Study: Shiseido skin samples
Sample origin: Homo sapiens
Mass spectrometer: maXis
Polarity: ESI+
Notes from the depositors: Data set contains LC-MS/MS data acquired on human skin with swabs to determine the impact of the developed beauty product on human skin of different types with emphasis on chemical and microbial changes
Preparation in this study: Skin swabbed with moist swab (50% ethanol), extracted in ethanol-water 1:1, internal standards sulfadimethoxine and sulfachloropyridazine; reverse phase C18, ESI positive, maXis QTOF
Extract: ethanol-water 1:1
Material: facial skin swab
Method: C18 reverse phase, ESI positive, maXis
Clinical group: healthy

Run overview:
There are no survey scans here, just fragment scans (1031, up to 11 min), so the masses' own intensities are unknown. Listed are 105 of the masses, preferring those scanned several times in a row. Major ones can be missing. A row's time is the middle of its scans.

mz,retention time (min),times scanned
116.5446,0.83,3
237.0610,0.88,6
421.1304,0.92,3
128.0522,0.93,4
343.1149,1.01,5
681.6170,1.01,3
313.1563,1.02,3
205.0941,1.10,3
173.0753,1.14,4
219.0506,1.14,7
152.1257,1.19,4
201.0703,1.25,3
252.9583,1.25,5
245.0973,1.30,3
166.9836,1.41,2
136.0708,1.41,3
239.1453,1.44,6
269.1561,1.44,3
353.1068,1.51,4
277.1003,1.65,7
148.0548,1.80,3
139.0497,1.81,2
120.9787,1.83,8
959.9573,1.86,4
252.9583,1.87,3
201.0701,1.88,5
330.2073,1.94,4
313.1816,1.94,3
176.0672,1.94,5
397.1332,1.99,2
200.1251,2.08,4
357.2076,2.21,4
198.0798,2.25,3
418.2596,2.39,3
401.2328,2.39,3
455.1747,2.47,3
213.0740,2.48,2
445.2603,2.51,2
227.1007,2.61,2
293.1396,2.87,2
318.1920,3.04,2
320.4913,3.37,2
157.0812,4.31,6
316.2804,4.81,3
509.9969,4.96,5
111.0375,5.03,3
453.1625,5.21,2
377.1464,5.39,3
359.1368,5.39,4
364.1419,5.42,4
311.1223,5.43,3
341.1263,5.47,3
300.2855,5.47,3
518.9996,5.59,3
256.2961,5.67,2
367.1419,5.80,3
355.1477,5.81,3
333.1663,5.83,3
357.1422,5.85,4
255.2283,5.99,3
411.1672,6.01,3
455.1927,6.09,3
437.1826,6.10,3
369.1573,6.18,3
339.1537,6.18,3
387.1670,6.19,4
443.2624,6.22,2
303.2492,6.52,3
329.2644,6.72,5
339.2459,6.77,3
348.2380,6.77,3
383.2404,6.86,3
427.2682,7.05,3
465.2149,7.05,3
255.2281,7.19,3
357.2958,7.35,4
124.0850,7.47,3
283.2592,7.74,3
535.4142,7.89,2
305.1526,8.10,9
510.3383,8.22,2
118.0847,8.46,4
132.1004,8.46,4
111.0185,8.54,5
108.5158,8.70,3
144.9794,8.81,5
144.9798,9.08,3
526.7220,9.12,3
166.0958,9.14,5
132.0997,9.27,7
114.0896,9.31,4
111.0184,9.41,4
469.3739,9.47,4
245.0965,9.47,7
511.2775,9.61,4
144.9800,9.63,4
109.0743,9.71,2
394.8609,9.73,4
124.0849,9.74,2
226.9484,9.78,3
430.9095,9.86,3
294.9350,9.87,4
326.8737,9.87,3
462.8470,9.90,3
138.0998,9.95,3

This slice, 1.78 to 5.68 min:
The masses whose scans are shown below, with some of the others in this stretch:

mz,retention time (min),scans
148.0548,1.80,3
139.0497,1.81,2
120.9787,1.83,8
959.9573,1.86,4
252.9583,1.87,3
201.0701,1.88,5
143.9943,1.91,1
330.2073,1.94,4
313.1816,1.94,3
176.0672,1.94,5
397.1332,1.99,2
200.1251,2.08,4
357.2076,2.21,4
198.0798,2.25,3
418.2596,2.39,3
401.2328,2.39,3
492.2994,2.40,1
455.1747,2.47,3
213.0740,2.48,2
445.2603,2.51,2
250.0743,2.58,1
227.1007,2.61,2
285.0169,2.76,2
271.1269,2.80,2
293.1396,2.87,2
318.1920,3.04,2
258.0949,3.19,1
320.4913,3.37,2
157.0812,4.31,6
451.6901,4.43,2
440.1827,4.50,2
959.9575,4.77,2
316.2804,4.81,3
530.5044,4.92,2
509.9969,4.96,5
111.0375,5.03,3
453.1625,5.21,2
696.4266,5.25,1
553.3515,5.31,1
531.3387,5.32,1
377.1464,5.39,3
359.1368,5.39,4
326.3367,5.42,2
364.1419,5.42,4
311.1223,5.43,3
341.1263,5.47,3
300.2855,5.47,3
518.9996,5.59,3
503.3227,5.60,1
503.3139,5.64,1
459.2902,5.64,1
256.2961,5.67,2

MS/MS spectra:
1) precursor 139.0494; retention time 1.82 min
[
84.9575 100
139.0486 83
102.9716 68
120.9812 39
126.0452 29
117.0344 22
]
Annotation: Likely inorganic or metal-containing ion. Confidence 0.80.

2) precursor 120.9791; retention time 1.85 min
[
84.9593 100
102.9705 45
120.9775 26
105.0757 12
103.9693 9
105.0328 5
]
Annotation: Likely inorganic or metal-containing ion. A better scan would help confirm this. Confidence 0.62.

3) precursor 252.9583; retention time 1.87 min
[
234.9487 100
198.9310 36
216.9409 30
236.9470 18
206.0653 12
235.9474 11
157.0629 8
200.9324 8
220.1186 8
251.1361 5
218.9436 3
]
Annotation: Likely inorganic or metal-containing ion. Confidence 0.80.

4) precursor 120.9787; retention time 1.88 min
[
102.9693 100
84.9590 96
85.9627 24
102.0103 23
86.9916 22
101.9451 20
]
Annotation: Likely inorganic or metal-containing ion. A better scan would help confirm this. Confidence 0.75.

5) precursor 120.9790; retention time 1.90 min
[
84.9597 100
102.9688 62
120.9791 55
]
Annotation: Likely inorganic or metal-containing ion. A better scan would help confirm this. Confidence 0.73.

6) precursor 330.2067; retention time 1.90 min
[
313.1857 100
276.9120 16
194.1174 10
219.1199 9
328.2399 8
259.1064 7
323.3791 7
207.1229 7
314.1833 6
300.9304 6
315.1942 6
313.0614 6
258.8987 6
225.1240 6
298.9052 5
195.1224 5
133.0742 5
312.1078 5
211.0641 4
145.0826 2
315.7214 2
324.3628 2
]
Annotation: Ion formula probably C20H28NO3+. A better scan would help confirm this. Much of the strong signal is not assigned to this ion.

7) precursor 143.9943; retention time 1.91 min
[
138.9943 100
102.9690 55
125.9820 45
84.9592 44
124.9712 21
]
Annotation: Likely inorganic or metal-containing ion. Confidence 0.80.

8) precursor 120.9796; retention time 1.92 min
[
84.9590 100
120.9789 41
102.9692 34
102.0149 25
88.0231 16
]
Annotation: Likely inorganic or metal-containing ion. A better scan would help confirm this. Confidence 0.70.

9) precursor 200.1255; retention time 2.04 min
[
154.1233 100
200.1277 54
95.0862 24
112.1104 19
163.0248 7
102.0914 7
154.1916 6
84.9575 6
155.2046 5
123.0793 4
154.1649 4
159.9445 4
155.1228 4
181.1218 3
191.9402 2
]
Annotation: Likely formula C10H17NO3 ([M+H]+, ion C10H18NO3+). Confidence 0.95. Likely class: Carboxylic acids and derivatives.
Possible structures for C10H17NO3 [M+H]+ (probability): 4-(acetamidomethyl)cyclohexane-1-carboxylic acid, CC(=O)NCC1CCC(C(=O)O)CC1 0.27; 1-acetamido-4-methylcyclohexane-1-carboxylic acid, CC(=O)NC1(C(=O)O)CCC(C)CC1 0.07; 2-acetamido-2-cyclohexylacetic acid, CC(=O)NC(C(=O)O)C1CCCCC1 0.06; something else 0.60
Fragment ions: m/z 95.0862 C7H11+ (C3H7NO3 lost); m/z 102.0914 C5H12NO+ (C5H6O2 lost); m/z 112.1104 C7H14N+ (C3H4O3 lost); m/z 123.0793 C8H11O+ (C2H7NO2 lost); m/z 154.1233 C9H16NO+ (CH2O2 lost); m/z 200.1277 C10H18NO3+ precursor

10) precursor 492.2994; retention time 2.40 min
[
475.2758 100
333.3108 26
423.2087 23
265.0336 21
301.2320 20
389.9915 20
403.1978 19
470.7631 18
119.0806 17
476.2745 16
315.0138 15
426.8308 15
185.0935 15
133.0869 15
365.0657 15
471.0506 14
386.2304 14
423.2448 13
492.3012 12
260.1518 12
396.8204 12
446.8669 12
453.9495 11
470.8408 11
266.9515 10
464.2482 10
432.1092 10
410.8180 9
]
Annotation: Formula only (level 4): ion C27H40F2N3O3+; adduct uncertain.
Fragment ions: m/z 119.0806 C4H11N2O2+; m/z 185.0935 C8H13N2O3+; m/z 386.2304 C24H30F2NO+ (C3H10N2O2 lost); m/z 423.2448 C23H33F2N2O3+ (C4H7N lost); m/z 475.2758 C27H37F2N2O3+ (NH3 lost); m/z 476.2745 C26H36F2N3O3+ (CH4 lost); m/z 492.3012 C27H40F2N3O3+ precursor

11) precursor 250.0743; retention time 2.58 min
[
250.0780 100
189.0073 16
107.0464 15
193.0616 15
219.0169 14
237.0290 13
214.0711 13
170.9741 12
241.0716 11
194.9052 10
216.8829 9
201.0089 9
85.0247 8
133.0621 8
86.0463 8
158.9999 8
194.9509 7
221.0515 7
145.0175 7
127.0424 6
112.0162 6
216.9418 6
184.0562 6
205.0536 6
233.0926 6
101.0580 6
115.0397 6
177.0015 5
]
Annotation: Precursor loses CH3NO to 205.0536.

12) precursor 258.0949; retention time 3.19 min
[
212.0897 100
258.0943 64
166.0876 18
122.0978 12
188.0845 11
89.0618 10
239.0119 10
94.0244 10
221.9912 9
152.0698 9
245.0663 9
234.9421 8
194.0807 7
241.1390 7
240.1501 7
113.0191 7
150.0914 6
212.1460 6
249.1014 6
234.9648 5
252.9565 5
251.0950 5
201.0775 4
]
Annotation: Precursor loses CH2O2 to 212.0897. By mass alone: 122.0978 C8H12N+. Ranked ion formulas (unconfirmed): C12H14F2NO3+ 0.35; C11H16NO6+ 0.15.

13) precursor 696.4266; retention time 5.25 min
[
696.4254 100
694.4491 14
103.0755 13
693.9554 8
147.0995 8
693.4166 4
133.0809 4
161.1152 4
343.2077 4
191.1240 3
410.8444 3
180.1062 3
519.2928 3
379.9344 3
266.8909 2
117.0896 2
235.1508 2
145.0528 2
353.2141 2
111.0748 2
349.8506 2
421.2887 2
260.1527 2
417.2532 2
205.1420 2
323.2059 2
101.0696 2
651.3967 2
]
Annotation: By mass alone: 101.0696 C4H9N2O+.

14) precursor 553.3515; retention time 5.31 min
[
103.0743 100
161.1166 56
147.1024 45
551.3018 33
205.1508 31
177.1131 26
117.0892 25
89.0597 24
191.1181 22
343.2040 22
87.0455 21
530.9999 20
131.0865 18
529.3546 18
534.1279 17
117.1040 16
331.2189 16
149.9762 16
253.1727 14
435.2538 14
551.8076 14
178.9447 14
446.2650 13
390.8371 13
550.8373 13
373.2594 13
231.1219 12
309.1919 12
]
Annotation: By mass alone: 117.1040 C5H13N2O+, 89.0597 C4H9O2+, 87.0455 C4H7O2+. Often a marker: 89.0597 (polyethylene glycol unit); isomers are possible.

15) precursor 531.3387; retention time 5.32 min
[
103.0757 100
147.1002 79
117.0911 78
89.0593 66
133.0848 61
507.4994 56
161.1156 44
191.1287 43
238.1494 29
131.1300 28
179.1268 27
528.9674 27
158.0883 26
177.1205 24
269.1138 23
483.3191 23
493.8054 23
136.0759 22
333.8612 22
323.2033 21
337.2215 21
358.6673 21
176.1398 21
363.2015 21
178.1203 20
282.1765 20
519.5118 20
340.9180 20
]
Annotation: Ion formula probably C24H51O12+. Confidence 0.51.
Possible structures for C24H50O12 [M+H]+ (probability): COCCOCCOCCOCCOCCOCCOCCOCCOCCOCCOCCOC 0.22; something else 0.78
Fragment ions: m/z 89.0593 C4H9O2+; m/z 103.0757 C5H11O2+; m/z 117.0911 C6H13O2+; m/z 133.0848 C6H13O3+; m/z 147.1002 C7H15O3+; m/z 161.1156 C8H17O3+; m/z 179.1268 C8H19O4+; m/z 191.1287 C9H19O4+; m/z 323.2033 C15H31O7+; m/z 337.2215 C16H33O7+ (C8H18O5 lost); m/z 483.3191 C23H47O10+ (CH4O2 lost)

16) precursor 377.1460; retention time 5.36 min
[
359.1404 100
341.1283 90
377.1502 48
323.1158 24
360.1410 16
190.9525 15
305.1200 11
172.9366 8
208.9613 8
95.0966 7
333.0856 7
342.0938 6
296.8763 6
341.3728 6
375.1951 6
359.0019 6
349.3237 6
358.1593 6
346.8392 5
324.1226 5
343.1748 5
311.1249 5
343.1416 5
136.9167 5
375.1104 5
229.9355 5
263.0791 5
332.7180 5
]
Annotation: Ion formula probably C22H21N2O4+. A better scan would help confirm this. Confidence 0.66.
Possible structures for C22H20N2O4 [M+H]+ (probability): 2,5-bis(4-methylanilino)terephthalic acid, Cc1ccc(Nc2cc(C(=O)O)c(Nc3ccc(C)cc3)cc2C(=O)O)cc1 0.24; 2,5-bis(2-methylanilino)terephthalic acid, Cc1ccccc1Nc1cc(C(=O)O)c(Nc2ccccc2C)cc1C(=O)O 0.06; something else 0.70
Fragment ions: m/z 263.0791 C16H11N2O2+ (C6H10O2 lost); m/z 305.1200 C20H17O3+ (C2H4N2O lost); m/z 311.1249 C19H19O4+ (C3H2N2 lost); m/z 324.1226 C19H18NO4+ (C3H3N lost); m/z 333.0856 C19H13N2O4+ (C3H8 lost); m/z 341.1283 C22H17N2O2+ (2 H2O lost); m/z 359.1404 C22H19N2O3+ (H2O lost); m/z 377.1502 C22H21N2O4+ precursor

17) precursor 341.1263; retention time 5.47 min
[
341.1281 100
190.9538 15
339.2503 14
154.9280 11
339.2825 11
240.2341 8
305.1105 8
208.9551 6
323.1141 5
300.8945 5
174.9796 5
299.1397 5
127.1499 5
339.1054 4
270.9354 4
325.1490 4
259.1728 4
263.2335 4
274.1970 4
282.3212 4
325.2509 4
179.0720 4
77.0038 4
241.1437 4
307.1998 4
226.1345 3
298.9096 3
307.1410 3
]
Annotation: Precursor loses H2O to 323.1141, H2S to 307.1410, C6H10O5 to 179.0720. By mass alone: 127.1499 C9H19+.

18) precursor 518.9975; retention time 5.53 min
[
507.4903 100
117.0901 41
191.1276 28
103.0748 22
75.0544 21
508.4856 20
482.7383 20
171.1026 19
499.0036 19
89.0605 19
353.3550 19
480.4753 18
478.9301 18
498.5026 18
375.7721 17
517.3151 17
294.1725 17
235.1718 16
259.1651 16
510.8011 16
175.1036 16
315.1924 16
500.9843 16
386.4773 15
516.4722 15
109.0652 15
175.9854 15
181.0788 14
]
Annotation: Precursor loses H2O to 500.9843. By mass alone: 89.0605 C4H9O2+, 75.0544 C2H7N2O+. Often a marker: 89.0605 (polyethylene glycol unit); isomers are possible.

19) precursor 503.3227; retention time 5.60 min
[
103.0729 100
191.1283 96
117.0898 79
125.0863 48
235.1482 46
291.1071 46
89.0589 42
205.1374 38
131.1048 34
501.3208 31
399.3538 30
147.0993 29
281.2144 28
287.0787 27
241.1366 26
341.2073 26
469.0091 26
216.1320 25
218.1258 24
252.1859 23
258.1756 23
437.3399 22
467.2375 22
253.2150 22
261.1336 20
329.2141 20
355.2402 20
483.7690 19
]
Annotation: Ion formula probably C24H48NaO9+. Another ion of the same compound would help confirm this.

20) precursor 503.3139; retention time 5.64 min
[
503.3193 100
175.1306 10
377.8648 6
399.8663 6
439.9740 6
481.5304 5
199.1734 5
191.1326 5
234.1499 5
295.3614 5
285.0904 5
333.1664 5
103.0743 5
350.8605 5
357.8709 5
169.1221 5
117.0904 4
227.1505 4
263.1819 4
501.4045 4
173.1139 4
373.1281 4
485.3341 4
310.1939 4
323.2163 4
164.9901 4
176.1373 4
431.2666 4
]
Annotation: Ion formula probably C26H48O7P+. Another ion of the same compound would help confirm this.

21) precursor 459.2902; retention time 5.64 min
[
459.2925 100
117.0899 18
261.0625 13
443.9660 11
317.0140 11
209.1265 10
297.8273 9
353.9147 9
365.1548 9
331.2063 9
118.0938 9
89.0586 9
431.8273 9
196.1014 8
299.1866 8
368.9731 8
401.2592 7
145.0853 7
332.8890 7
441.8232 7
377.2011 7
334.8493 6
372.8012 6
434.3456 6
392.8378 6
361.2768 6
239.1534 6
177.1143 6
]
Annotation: Ion formula probably C22H44NaO8+. Another ion of the same compound would help confirm this.

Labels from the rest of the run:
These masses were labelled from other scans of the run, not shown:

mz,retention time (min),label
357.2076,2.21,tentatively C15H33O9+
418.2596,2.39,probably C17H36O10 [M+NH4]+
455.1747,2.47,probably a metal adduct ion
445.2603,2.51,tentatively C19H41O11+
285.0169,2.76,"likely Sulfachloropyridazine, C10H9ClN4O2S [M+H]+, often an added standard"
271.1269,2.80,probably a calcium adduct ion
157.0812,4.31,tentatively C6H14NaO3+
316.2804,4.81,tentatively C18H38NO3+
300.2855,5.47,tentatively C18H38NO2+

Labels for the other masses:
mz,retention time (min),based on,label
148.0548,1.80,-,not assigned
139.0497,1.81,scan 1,"probably an inorganic or metal-containing ion, in a PEG-type series, so probably a contaminant"
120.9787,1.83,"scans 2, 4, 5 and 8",probably an inorganic or metal-containing ion
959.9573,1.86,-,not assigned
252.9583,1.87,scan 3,probably an inorganic or metal-containing ion
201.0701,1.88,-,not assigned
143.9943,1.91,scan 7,probably an inorganic or metal-containing ion
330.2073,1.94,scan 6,tentatively C20H28NO3+ (the spectrum may be mixed)
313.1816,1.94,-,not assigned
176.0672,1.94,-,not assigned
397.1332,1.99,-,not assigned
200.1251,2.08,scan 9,probably C10H17NO3 [M+H]+
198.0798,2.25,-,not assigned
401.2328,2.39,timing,probably [M+H]+ of the molecule that gives 418.2596 (C17H36O10)
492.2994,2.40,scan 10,C27H40F2N3O3+
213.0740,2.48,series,"likely a PEG-type polymer or detergent, in a series with steps of C2H4O"
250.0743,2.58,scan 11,not assigned
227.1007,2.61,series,"likely a PEG-type polymer or detergent, in a series with steps of C2H4O"
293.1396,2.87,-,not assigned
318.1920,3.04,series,"likely a PEG-type polymer or detergent, in a series with steps of C2H4O"
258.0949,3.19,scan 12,not assigned
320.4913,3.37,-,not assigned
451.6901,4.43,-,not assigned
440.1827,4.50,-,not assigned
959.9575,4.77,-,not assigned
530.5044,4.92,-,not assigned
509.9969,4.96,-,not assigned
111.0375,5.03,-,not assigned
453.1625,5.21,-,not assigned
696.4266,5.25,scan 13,not assigned
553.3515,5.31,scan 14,not assigned
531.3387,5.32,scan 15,tentatively C24H51O12+
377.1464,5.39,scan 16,tentatively C22H21N2O4+
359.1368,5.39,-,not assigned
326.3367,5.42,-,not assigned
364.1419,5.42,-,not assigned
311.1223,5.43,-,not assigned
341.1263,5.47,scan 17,not assigned
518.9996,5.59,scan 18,not assigned
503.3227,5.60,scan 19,tentatively C24H48NaO9+
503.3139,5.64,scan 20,tentatively C26H48O7P+
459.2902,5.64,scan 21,tentatively C22H44NaO8+
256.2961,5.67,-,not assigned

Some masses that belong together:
- At 2.39 min, 2 masses probably come from one molecule, C17H36O10: 418.2596 [M+NH4]+ and 401.2328 [M+H]+.